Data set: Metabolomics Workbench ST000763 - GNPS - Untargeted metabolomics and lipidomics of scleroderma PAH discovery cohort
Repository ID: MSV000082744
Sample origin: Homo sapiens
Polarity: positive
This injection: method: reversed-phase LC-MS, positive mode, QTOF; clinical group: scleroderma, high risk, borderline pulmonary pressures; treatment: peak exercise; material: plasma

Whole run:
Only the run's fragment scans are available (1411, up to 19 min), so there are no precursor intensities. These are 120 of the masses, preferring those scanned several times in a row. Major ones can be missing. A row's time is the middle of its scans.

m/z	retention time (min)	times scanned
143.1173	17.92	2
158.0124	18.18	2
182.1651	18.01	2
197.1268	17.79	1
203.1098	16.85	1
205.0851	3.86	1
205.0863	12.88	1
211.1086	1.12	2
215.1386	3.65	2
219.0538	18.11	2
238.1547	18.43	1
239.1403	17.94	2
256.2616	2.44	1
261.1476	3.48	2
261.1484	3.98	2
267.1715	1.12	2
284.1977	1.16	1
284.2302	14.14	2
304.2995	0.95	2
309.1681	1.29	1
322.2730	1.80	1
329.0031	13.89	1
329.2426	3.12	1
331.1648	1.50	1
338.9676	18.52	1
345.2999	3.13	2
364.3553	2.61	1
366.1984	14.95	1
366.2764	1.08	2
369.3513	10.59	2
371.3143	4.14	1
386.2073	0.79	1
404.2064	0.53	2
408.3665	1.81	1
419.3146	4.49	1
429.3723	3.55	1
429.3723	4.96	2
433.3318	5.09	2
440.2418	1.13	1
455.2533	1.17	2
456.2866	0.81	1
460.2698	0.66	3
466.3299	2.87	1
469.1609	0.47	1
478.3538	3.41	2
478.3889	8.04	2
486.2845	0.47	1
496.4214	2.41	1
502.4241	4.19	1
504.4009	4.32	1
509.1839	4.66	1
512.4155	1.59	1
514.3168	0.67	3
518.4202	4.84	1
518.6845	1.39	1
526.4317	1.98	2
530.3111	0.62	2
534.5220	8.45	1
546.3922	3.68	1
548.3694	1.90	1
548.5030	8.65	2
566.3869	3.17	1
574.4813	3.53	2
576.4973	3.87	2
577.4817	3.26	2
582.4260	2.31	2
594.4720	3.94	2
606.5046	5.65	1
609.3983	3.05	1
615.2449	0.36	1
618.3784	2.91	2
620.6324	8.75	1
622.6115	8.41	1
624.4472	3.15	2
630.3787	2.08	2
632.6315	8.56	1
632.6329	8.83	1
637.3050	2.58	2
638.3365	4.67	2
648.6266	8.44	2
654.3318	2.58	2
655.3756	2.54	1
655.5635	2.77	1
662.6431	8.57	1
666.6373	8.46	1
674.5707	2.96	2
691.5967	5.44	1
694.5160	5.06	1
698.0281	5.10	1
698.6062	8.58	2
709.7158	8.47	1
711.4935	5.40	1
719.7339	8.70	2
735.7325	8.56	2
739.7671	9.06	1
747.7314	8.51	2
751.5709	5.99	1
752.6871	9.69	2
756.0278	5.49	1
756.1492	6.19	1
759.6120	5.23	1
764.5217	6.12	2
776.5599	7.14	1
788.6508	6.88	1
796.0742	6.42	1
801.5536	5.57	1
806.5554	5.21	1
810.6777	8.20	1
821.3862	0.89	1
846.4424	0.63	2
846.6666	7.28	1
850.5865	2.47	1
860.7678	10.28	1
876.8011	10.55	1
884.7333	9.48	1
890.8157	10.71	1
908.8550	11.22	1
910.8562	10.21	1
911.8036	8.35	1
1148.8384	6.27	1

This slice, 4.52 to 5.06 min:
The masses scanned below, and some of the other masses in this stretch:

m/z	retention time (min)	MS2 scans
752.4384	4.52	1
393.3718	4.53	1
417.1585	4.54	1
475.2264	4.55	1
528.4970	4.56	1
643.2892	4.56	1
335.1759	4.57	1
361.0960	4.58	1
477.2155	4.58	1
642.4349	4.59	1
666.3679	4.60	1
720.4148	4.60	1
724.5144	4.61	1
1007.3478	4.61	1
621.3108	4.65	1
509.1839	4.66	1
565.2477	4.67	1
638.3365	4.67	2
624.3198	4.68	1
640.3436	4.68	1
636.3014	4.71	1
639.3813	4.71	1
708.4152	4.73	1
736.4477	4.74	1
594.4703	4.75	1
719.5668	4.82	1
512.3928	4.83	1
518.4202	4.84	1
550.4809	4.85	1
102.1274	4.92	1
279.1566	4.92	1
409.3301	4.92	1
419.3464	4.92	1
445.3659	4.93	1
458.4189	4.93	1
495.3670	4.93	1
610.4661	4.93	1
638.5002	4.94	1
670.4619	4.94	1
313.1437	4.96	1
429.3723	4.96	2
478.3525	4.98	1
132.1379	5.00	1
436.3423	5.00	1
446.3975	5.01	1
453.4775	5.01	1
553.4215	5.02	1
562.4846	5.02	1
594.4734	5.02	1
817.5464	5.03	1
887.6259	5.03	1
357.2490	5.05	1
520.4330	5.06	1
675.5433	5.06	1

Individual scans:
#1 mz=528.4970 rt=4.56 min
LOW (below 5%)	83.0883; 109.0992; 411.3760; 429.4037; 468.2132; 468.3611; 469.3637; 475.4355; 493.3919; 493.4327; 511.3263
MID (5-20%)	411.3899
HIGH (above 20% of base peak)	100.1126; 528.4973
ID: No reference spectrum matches. Ranked ion formulas (unconfirmed): C32H66NO4+, score 0.24. Fragments with one fitting formula: 100.1126 C6H14N+.

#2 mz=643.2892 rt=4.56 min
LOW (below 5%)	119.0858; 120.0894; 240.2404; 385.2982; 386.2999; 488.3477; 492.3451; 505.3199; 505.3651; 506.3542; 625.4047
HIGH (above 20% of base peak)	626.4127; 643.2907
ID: Best ion formula, uncertain: C33H50NaO7P2+. Another ion of the same compound would help confirm this.

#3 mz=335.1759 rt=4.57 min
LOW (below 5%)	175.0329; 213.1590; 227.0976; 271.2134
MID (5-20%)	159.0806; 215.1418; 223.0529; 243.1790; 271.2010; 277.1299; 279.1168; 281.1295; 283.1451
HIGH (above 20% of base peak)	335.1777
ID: Best ion formula, uncertain: C19H28O3P+. Possibly formed in the source.

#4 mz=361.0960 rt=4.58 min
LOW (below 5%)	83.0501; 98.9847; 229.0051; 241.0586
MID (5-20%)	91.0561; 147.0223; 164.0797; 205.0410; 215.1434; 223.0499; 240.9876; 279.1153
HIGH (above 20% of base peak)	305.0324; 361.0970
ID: Best ion formula, uncertain: C15H23O6P2+. Possibly formed in the source.
Peak assignments:
m/z 83.0501 C5H7O+
m/z 223.0499 C4H17O6P2+
m/z 279.1153 C15H20O3P+ loss of H3O3P
m/z 305.0324 C11H15O6P2+ loss of C4H8
m/z 361.0970 precursor

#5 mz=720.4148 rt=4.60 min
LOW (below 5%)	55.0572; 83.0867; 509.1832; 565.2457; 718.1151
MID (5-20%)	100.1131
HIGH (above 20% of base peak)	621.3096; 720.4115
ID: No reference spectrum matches. Ranked ion formulas (unconfirmed): C35H62NO14+, score 0.16. Fragments with one fitting formula: 100.1131 C6H14N+, 83.0867 C6H11+.

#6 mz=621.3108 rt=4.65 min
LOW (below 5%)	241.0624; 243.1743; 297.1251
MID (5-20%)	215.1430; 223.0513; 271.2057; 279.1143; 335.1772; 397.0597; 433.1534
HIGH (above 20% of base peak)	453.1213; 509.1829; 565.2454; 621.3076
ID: C33H51O7P2+; most likely C33H50O7P2 as [M+H]+. No structure assigned. Class: Benzene and substituted derivatives.
Peak assignments:
m/z 215.1430 C15H19O+
m/z 241.0624 C11H14O4P+
m/z 243.1743 C17H23O+
m/z 271.2057 C19H27O+
m/z 397.0597 C17H19O7P2+
m/z 433.1534 C19H31O7P2+
m/z 453.1213 C21H27O7P2+
m/z 509.1829 C25H35O7P2+
m/z 565.2454 C29H43O7P2+ loss of C4H8
m/z 621.3076 precursor

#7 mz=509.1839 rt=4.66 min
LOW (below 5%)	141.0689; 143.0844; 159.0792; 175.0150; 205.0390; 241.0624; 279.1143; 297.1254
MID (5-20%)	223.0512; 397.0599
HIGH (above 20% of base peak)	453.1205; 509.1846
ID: Reads as metal adduct ion.

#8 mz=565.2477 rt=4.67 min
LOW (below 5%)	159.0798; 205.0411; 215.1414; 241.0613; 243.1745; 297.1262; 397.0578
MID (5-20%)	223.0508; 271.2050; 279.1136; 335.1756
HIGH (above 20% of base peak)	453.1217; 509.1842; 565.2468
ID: Best ion formula, uncertain: C29H43O7P2+.
Peak assignments:
m/z 271.2050 C19H27O+
m/z 397.0578 C17H19O7P2+
m/z 453.1217 C21H27O7P2+
m/z 509.1842 C25H35O7P2+ loss of C4H8
m/z 565.2468 precursor

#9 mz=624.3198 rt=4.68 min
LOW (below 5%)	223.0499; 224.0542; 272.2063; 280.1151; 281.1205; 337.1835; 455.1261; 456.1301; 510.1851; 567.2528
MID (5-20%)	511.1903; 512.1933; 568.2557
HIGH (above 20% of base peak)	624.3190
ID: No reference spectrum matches. Ranked ion formulas (unconfirmed): C32H50NO9S+, score 0.11. Losses from the precursor: C4H8 to 568.2557.

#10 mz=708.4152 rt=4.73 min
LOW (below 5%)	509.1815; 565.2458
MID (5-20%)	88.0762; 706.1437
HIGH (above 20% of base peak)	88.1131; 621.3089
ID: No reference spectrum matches. No formula scored well. Fragments with one fitting formula: 88.1131 C5H14N+, 88.0762 C4H10NO+.

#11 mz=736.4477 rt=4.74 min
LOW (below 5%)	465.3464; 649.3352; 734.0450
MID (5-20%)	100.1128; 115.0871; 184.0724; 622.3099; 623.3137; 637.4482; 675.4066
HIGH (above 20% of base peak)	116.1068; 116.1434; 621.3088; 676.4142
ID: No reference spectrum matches. No formula scored well. Fragments with one fitting formula: 116.1434 C7H18N+, 115.0871 C5H11N2O+, 100.1128 C6H14N+.

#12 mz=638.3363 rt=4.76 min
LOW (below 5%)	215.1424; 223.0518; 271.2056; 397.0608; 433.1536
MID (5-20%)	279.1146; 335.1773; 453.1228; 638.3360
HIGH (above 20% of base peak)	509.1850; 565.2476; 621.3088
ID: Appears at about the same time as scan 6, and together they fit one molecule, C33H50O7P2, as [M+H]+ there and [M+NH4]+ here. The ion is then C33H54NO7P2+.
Peak assignments:
m/z 223.0518 C11H12O3P+
m/z 271.2056 C19H27O+
m/z 279.1146 C15H20O3P+
m/z 453.1228 C21H27O7P2+
m/z 509.1850 C25H35O7P2+
m/z 565.2476 C29H43O7P2+ loss of C4H11N
m/z 621.3088 C33H51O7P2+ loss of NH3
m/z 638.3360 precursor
Ranked candidates for C33H50O7P2 [M+NH4]+:
CC(C)(C)c1ccc(OP2OCC3(CO2)COP(=O)(Oc2ccc(C(C)(C)C)cc2C(C)(C)C)OC3)c(C(C)(C)C)c1: 39%
other: 61%

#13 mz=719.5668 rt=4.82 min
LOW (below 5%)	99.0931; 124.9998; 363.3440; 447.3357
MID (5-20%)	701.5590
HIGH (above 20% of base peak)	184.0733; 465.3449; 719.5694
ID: C39H80N2O7P+; most likely C39H79N2O7P as [M+H]+. No structure assigned.
Peak assignments:
m/z 184.0733 C5H15NO4P+
m/z 465.3449 C23H50N2O5P+
m/z 701.5590 C39H78N2O6P+ loss of H2O
m/z 719.5694 precursor

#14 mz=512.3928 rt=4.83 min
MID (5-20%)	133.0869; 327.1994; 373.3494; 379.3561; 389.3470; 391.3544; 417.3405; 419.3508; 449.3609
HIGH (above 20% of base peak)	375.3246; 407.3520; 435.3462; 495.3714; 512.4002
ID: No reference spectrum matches. Ranked ion formulas (unconfirmed): C29H54NO6+, score 0.68. Assuming C29H54NO6+: assigned ions: 495.3714 C29H51O6+, 449.3609 C28H49O4+, 435.3462 C27H47O4+, 419.3508 C27H47O3+, 407.3520 C26H47O3+, 391.3544 C26H47O2+, 379.3561 C25H47O2+, 375.3246 C25H43O2+, 373.3494 C26H45O+.

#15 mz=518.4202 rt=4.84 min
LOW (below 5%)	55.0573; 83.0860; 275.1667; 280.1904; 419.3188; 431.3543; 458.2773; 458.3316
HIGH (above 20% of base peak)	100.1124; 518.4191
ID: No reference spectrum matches. Ranked ion formulas (unconfirmed): C32H56NO4+, score 0.71; C29H60NO4S+, score 0.13. Assuming C32H56NO4+: peaks explained: 100.1124 C6H14N+, 83.0860 C6H11+.

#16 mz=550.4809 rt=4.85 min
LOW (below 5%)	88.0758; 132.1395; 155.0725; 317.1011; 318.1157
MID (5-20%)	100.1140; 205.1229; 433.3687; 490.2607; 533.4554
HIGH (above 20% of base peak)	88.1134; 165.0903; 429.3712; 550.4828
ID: Best ion formula, uncertain: C34H64NO4+.
Peak assignments:
m/z 165.0903 C10H13O2+
m/z 205.1229 C13H17O2+
m/z 433.3687 C28H49O3+
m/z 533.4554 C34H61O4+ loss of NH3
m/z 550.4828 precursor
Ranked candidates for C34H60O4 [M+NH4]+:
3-(4-Hydroxy-3-methoxyphenyl)propyl tetracosanoate, CCCCCCCCCCCCCCCCCCCCCCCC(=O)OCCCc1ccc(O)c(OC)c1: 23%
other: 77%

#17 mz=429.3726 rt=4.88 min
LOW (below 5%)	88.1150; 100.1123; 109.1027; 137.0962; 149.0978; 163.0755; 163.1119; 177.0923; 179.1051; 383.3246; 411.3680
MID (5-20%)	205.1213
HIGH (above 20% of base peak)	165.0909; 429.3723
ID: C29H49O2+; most likely C29H48O2 as [M+H]+. No structure assigned. Class: Prenol lipids.
Peak assignments:
m/z 137.0962 C9H13O+
m/z 165.0909 C10H13O2+
m/z 205.1213 C13H17O2+
m/z 429.3723 precursor
Ranked candidates for C29H48O2 [M+H]+:
Cc1c(C)c2c(c(C)c1O)CCC(C)(C=CCC(C)CCCC(C)CCCC(C)C)O2: 19%
Cc1c(C)c2c(c(C)c1O)CCC(C)(CCCC(C)CCCC(C)CCC1CC1C)O2: 5%
C=C(C)C(CCC(C)CCCC(C)C)CCC1(C)CCc2c(C)c(O)c(C)c(C)c2O1: 4%
CCCCCCCCCCCCCC=CCC1(C)CCc2c(C)c(O)c(C)c(C)c2O1: 3%
other: 69%

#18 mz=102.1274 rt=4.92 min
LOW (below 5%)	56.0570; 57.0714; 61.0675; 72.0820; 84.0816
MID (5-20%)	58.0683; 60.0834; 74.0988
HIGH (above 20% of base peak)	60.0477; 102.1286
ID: Best ion formula, uncertain: C6H16N+.

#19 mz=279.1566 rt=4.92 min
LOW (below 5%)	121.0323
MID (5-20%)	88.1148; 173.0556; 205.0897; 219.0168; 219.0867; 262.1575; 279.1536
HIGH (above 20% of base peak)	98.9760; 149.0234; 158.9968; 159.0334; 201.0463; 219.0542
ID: Reads as calcium adduct ion (CaC10H27N2O4+).

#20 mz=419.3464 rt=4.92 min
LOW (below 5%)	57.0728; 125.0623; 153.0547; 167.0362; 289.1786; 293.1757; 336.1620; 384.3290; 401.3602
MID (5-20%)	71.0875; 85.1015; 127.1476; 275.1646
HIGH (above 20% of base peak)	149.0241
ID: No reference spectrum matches. No formula scored well. Fragments with one fitting formula: 127.1476 C9H19+, 85.1015 C6H13+.

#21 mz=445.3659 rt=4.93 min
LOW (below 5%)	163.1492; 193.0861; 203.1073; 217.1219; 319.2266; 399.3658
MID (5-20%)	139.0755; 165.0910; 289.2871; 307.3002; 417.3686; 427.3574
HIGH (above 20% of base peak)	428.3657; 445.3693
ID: Composition C29H49O3+; not identified further.
Peak assignments:
m/z 139.0755 C8H11O2+
m/z 163.1492 C12H19+
m/z 165.0910 C10H13O2+
m/z 193.0861 C11H13O3+
m/z 203.1073 C13H15O2+
m/z 217.1219 C14H17O2+
m/z 289.2871 C21H37+
m/z 307.3002 C21H39O+
m/z 319.2266 C20H31O3+
m/z 427.3574 C29H47O2+ loss of H2O
m/z 445.3693 precursor

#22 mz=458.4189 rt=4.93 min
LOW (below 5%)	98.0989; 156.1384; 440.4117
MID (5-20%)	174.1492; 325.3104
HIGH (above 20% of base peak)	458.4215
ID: C27H56NO4+; most likely C27H55NO4 as [M+H]+. No structure assigned. Class: Fatty Acyls.
Peak assignments:
m/z 156.1384 C9H18NO+
m/z 174.1492 C9H20NO2+
m/z 325.3104 C21H41O2+
m/z 440.4117 C27H54NO3+ loss of H2O
m/z 458.4215 precursor
Ranked candidates for C27H55NO4 [M+H]+:
CCCCCCCCCCCCCCCCCC(=O)OC(C)CN(CC(C)O)CC(C)O (in silico): 10%
other: 90%

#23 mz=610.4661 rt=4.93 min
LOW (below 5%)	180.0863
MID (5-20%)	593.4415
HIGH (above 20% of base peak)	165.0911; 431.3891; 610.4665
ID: [M+NH4]+ of C35H60O7; a weak lead is Cc1c(C)c2c(c(C)c1OC1OC(CO)C(O)C(O)C1O)CCC(C)(CCCC(C)CCCC(C)CCCC(C)C)O2 or something close to it.
Peak assignments:
m/z 165.0911 C10H13O2+
m/z 431.3891 C29H51O2+
m/z 593.4415 C35H61O7+ loss of NH3
m/z 610.4665 precursor

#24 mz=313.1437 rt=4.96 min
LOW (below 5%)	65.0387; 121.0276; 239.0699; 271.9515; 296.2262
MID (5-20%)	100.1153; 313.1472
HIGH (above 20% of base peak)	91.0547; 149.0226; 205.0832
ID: Likely Benzyl butyl phthalate, CCCCOC(=O)c1ccccc1C(=O)OCc1ccccc1 or a close isomer (C19H20O4, [M+H]+). Class: Benzene and substituted derivatives.
Peak assignments:
m/z 91.0547 C7H7+
m/z 121.0276 C7H5O2+
m/z 149.0226 C8H5O3+
m/z 313.1472 precursor
Ranked candidates for C19H20O4 [M+H]+:
Benzyl butyl phthalate, CCCCOC(=O)c1ccccc1C(=O)OCc1ccccc1: 45%
other: 55%

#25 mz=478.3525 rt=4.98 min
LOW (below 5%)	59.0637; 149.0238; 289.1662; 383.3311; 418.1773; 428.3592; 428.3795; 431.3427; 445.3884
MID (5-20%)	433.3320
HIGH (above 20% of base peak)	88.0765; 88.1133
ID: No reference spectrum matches. Ranked ion formulas (unconfirmed): C28H48NO5+, score 0.70. The first would be C28H47NO5 as [M+H]+. Assuming C28H48NO5+: peaks explained: 433.3320 C27H45O4+, 88.1133 C5H14N+, 88.0765 C4H10NO+. Losses from the precursor: CH3NO to 433.3320.

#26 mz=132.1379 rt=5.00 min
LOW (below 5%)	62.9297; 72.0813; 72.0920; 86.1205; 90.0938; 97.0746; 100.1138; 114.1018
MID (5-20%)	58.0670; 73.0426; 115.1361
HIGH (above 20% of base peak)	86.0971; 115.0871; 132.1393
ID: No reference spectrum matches. No formula scored well. Losses from the precursor: C2H6O to 86.0971. Fragments with one fitting formula: 86.0971 C5H12N+.

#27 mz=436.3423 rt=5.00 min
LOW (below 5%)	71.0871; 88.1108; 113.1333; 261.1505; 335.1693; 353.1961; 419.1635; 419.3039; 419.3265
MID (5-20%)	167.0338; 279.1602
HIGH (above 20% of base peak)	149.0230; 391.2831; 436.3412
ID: C26H46NO4+; most likely C26H42O4 as [M+NH4]+. No structure assigned. Class: Benzene and substituted derivatives.
Peak assignments:
m/z 113.1333 C8H17+
m/z 149.0230 C8H5O3+
m/z 167.0338 C8H7O4+
m/z 279.1602 C16H23O4+
m/z 391.2831 C24H39O4+ loss of C2H7N
m/z 436.3412 precursor

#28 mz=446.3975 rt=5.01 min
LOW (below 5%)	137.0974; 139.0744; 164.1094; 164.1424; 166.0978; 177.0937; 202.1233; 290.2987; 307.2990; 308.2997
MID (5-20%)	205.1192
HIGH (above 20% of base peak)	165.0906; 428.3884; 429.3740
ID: Elutes with scan 17, and together they fit one molecule, C29H48O2, as [M+H]+ there and [M+NH4]+ here. So this ion is probably C29H52NO2+.
Peak assignments:
m/z 139.0744 C8H11O2+
m/z 165.0906 C10H13O2+
m/z 428.3884 C29H50NO+ loss of H2O
m/z 429.3740 C29H49O2+ loss of NH3

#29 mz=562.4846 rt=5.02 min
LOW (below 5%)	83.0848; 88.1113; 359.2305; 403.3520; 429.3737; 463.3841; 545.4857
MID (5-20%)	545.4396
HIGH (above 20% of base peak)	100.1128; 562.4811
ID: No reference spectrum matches. Ranked ion formulas (unconfirmed): C35H64NO4+, score 0.30. Fragments with one fitting formula: 100.1128 C6H14N+.

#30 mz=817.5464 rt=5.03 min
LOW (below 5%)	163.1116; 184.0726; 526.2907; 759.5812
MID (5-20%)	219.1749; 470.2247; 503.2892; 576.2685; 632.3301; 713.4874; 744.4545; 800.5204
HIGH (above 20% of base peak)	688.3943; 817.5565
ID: Best ion formula, uncertain: C48H73N4O7+. A better scan would help confirm this.
Peak assignments:
m/z 163.1116 C11H15O+
m/z 219.1749 C15H23O+
m/z 526.2907 C29H40N3O6+
m/z 576.2685 C32H38N3O7+
m/z 632.3301 C36H46N3O7+
m/z 688.3943 C40H54N3O7+
m/z 744.4545 C44H62N3O7+ loss of C4H11N
m/z 800.5204 C48H70N3O7+ loss of NH3
m/z 817.5565 precursor

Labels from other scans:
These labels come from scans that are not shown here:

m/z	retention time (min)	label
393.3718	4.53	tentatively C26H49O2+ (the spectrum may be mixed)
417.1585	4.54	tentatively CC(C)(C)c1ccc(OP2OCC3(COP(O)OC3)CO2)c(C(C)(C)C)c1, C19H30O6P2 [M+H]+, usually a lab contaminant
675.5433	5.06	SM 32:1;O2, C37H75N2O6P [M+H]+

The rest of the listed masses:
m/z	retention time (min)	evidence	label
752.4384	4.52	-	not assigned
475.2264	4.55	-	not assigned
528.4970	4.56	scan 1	not assigned
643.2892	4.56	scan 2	tentatively C33H50NaO7P2+
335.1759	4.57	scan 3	tentatively C19H28O3P+
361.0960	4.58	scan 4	tentatively C15H23O6P2+
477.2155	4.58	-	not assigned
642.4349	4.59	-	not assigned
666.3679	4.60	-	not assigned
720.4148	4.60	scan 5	not assigned
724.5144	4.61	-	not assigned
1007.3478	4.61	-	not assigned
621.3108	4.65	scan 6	probably C33H50O7P2 [M+H]+
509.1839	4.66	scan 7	probably a metal adduct ion
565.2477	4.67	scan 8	tentatively C29H43O7P2+
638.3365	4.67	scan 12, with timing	probably [M+NH4]+ of the molecule that gives 621.3108 (C33H50O7P2)
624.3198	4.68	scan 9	not assigned
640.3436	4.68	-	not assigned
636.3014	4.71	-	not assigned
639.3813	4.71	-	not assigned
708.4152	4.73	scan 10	not assigned
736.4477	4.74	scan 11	not assigned
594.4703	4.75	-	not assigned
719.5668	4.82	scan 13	probably C39H79N2O7P [M+H]+
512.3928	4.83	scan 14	not assigned
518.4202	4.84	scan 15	not assigned
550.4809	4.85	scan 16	tentatively C34H64NO4+
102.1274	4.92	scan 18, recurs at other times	tentatively C6H16N+ (perhaps background, or a peak's tail)
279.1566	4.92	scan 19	probably a calcium adduct ion
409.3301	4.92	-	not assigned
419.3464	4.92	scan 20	not assigned
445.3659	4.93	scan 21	C29H49O3+
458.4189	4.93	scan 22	probably C27H55NO4 [M+H]+
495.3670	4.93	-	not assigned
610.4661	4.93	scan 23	tentatively Cc1c(C)c2c(c(C)c1OC1OC(CO)C(O)C(O)C1O)CCC(C)(CCCC(C)CCCC(C)CCCC(C)C)O2 or an isomer, C35H60O7 [M+NH4]+
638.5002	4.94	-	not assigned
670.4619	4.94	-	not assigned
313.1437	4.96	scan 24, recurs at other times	likely Benzyl butyl phthalate or an isomer, C19H20O4 [M+H]+, usually a lab contaminant (perhaps background, or a peak's tail)
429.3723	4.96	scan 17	probably C29H48O2 [M+H]+
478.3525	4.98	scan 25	not assigned
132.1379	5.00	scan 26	not assigned
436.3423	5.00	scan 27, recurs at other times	probably C26H42O4 [M+NH4]+ (perhaps background, or a peak's tail)
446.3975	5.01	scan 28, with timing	probably [M+NH4]+ of the molecule that gives 429.3723 (C29H48O2)
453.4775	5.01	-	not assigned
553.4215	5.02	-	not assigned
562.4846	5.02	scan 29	not assigned
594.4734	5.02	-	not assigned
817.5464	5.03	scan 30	tentatively C48H73N4O7+
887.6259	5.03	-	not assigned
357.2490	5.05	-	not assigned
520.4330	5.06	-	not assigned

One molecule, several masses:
- At 4.65 min, 2 masses probably come from one molecule, C33H50O7P2: 621.3108 [M+H]+ and 638.3365 [M+NH4]+.
- At 4.96 min, 2 masses probably come from one molecule, C29H48O2: 429.3723 [M+H]+ and 446.3975 [M+NH4]+.